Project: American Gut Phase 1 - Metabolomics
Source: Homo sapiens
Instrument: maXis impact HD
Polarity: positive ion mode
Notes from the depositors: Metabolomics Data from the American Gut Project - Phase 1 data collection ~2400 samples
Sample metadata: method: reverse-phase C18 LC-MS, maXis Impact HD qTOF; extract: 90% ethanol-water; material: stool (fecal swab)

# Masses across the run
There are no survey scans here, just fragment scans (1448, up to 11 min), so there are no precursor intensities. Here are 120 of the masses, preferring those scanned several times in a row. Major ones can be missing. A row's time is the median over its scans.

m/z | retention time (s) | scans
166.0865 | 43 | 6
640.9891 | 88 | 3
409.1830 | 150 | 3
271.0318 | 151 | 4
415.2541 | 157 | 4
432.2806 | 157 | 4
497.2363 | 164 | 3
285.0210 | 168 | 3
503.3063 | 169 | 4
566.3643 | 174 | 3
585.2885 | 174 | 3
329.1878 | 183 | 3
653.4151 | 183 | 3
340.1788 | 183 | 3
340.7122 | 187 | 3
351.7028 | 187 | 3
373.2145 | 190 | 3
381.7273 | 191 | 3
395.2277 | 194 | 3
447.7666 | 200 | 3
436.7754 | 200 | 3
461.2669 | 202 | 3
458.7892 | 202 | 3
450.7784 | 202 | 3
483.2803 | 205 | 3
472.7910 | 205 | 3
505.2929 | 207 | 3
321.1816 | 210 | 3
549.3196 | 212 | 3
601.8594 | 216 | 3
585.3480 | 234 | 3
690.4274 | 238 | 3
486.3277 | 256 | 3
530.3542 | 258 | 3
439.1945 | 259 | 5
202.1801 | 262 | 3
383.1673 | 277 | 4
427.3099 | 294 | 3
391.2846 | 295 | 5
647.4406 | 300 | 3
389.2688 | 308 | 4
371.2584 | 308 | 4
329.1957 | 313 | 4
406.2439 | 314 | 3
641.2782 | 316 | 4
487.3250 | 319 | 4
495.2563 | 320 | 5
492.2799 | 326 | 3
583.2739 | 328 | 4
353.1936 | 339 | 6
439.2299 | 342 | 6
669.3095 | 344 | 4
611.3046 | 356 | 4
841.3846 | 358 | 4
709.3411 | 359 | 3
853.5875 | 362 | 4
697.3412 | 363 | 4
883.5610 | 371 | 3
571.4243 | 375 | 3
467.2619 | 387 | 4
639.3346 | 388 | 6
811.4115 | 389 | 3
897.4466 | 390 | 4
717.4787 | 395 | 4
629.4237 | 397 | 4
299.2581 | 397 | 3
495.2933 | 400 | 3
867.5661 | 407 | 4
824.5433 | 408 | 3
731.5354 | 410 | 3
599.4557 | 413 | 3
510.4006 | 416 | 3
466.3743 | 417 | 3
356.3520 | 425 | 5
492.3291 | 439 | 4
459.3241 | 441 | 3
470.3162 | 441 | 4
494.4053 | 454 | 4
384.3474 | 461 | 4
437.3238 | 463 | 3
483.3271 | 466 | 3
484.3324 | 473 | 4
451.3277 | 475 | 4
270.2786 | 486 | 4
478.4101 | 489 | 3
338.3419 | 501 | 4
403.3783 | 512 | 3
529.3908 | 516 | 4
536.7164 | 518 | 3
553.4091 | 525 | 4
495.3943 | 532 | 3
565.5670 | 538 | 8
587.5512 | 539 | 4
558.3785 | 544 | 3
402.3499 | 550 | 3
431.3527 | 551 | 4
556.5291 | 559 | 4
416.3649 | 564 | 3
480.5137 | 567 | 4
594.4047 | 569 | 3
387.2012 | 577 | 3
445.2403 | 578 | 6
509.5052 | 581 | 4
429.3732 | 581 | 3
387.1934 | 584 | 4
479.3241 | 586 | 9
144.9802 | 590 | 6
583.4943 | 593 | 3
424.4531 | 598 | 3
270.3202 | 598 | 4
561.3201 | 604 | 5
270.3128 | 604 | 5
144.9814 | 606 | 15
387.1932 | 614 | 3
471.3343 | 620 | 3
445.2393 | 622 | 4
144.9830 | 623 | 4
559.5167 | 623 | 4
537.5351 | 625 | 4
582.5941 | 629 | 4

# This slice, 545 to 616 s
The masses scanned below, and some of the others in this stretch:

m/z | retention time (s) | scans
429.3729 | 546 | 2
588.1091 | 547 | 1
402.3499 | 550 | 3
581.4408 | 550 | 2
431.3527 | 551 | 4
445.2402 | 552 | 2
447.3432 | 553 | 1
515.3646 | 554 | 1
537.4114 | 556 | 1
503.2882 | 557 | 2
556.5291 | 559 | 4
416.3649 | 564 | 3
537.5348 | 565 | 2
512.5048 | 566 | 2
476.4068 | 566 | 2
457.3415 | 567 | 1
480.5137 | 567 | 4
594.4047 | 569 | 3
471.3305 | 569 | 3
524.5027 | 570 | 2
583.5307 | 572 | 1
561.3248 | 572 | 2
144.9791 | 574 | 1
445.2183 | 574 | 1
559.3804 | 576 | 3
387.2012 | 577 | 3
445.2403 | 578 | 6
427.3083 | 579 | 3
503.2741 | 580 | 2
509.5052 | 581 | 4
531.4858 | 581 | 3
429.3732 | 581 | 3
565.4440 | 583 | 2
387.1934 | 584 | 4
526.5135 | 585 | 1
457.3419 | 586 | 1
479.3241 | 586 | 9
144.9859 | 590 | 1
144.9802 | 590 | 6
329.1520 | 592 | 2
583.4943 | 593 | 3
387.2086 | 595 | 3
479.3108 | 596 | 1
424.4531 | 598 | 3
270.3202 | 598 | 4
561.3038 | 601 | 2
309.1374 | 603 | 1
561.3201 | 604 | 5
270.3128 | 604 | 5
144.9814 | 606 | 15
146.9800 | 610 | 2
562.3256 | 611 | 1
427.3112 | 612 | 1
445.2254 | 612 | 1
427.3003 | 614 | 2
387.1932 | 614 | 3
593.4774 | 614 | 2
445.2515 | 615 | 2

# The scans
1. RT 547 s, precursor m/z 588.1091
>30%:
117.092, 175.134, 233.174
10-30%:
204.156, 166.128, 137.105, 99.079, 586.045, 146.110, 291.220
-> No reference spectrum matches. No formula scored well. Small ions: 117.092 C6H13O2+.

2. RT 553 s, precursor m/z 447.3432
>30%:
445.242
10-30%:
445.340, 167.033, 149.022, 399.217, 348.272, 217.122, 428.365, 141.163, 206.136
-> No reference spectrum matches. No formula scored well. Small ions: 141.163 C10H21+.

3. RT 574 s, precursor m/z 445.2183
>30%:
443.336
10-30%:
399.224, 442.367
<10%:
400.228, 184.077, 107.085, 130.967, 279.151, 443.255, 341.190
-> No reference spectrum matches. No formula scored well. Small ions: 107.085 C8H11+.

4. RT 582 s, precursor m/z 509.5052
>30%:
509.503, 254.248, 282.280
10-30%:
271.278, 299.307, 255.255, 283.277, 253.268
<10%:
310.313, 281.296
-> Tentative composition C32H65N2O2+. This scan alone may not settle the call. Estimated probability 0.77.
Ranked candidates for C32H64N2O2 [M+H]+: N-[2-(tetradecanoylamino)ethyl]hexadecanamide, CCCCCCCCCCCCCCCC(=O)NCCNC(=O)CCCCCCCCCCCCC, p=0.11; N-[4-(tetradecanoylamino)butyl]tetradecanamide, CCCCCCCCCCCCCC(=O)NCCCCNC(=O)CCCCCCCCCCCCC, p=0.03; something else, p=0.86
Peak formulas, by exact mass: 509.503 = C32H65N2O2+ precursor; 282.280 = C18H36NO+; 281.296 = C18H37N2+; 254.248 = C16H32NO+

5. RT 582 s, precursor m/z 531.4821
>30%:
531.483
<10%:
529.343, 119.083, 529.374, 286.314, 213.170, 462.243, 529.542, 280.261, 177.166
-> Tentative composition C32H64N2NaO2+. Another ion of the same compound would help confirm this.

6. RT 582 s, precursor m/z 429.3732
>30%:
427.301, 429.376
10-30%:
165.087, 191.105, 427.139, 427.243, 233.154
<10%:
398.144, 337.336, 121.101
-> The ion is C29H49O2+. This scan alone may not settle the call. Much of the strong signal is not assigned to this ion.

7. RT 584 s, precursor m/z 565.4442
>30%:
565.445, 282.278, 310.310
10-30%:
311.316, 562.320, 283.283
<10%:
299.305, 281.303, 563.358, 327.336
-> Tentative composition C32H62NaO6+. Another ion of the same compound would help confirm this.

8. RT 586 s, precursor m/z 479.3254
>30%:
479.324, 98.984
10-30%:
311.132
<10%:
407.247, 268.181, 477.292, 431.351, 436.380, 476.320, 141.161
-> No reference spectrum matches. No formula scored well.

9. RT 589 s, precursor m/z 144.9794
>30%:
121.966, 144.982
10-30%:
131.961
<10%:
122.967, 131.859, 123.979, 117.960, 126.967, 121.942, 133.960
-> Reads as inorganic or metal-containing ion. Estimated probability 0.80.

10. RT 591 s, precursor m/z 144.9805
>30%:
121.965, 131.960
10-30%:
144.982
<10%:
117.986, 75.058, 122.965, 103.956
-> Reads as inorganic or metal-containing ion. Estimated probability 0.80.

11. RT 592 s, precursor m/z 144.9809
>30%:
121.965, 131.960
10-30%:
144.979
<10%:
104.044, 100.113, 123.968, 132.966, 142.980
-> Reads as inorganic or metal-containing ion. Estimated probability 0.80.

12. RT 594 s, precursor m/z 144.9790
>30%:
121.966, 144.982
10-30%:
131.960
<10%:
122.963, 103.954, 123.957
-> Reads as inorganic or metal-containing ion. This scan alone may not settle the call. Estimated probability 0.64.

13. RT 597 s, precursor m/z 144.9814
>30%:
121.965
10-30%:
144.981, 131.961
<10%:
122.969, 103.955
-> Reads as inorganic or metal-containing ion. Estimated probability 0.80.

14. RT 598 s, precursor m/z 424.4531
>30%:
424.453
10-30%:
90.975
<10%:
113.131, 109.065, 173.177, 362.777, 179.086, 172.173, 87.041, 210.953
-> Tentative composition C28H58NO+. This scan alone may not settle the call.

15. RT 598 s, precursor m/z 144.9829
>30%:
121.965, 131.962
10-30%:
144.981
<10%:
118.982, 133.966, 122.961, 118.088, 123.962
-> Reads as inorganic or metal-containing ion. Estimated probability 0.80.

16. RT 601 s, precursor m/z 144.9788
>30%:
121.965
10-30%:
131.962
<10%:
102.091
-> Reads as inorganic or metal-containing ion. This scan alone may not settle the call. Estimated probability 0.54.

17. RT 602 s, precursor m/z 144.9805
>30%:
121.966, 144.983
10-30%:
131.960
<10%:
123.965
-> Reads as inorganic or metal-containing ion. Estimated probability 0.80.

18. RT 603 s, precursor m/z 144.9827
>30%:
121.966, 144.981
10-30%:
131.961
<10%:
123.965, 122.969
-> Reads as inorganic or metal-containing ion. Estimated probability 0.80.

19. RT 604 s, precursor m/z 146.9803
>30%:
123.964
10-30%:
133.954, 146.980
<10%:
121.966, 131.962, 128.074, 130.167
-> Reads as inorganic or metal-containing ion. Estimated probability 0.80.

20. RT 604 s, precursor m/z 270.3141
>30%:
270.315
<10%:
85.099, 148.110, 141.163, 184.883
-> Tentative composition C18H40N+.

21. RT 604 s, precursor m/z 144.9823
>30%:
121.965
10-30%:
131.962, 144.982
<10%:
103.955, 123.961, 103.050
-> Reads as inorganic or metal-containing ion. Estimated probability 0.80.

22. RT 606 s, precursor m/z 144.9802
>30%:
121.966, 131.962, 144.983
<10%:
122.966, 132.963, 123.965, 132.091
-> Reads as inorganic or metal-containing ion. Estimated probability 0.80.

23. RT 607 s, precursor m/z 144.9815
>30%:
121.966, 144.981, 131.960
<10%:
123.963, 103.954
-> Reads as inorganic or metal-containing ion. Estimated probability 0.80.

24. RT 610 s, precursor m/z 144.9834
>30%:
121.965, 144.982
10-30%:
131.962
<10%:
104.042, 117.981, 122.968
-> Tentative composition C5H2N2NaS+. This scan alone may not settle the call. Much of the strong signal is not assigned to this ion.

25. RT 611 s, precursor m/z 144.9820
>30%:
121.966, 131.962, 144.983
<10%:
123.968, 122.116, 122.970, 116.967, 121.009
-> Reads as inorganic or metal-containing ion. Estimated probability 0.80.

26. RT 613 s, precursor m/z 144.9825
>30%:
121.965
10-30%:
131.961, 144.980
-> Reads as inorganic or metal-containing ion. Estimated probability 0.80.

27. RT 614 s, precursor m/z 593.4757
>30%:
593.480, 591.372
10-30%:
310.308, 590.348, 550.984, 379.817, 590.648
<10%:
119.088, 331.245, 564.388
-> Tentative composition C36H65O6+. This scan alone may not settle the call.

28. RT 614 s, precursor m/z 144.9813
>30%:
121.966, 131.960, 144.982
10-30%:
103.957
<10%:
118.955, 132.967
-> Reads as inorganic or metal-containing ion. Estimated probability 0.80.

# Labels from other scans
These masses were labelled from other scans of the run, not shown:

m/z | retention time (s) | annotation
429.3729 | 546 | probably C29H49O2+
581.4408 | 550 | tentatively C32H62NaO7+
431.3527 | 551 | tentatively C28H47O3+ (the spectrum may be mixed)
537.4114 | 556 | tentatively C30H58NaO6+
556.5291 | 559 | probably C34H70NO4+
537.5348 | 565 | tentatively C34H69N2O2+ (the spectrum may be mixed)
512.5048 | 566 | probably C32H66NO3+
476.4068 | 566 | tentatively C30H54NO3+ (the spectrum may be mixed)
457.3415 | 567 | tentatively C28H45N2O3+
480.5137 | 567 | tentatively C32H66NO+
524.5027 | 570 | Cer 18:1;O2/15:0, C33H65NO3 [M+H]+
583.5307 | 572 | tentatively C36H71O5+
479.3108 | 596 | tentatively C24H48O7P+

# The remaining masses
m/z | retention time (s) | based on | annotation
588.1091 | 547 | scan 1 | unknown
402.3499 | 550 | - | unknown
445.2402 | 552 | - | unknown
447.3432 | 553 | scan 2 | unknown
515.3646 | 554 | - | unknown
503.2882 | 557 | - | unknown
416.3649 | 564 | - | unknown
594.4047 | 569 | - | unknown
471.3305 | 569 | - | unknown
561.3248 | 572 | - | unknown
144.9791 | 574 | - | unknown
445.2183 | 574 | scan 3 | unknown
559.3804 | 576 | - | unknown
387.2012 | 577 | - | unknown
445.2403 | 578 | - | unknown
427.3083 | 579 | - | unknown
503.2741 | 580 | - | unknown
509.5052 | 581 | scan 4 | tentatively C32H65N2O2+
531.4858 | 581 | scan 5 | tentatively C32H64N2NaO2+
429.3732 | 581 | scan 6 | probably C29H49O2+ (the spectrum may be mixed)
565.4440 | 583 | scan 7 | tentatively C32H62NaO6+
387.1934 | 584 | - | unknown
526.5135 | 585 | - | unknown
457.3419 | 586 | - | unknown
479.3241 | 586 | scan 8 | unknown
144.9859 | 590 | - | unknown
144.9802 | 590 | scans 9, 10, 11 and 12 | probably an inorganic or metal-containing ion
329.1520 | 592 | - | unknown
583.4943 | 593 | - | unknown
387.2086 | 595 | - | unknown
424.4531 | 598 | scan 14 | tentatively C28H58NO+
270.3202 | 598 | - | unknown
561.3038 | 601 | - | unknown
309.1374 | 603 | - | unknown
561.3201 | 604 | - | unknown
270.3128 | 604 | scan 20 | tentatively C18H40N+
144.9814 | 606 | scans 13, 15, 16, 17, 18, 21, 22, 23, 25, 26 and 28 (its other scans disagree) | probably an inorganic or metal-containing ion
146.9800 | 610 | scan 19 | probably an inorganic or metal-containing ion
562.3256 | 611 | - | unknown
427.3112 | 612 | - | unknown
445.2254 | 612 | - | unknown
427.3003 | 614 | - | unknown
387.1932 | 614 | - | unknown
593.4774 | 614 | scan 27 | tentatively C36H65O6+
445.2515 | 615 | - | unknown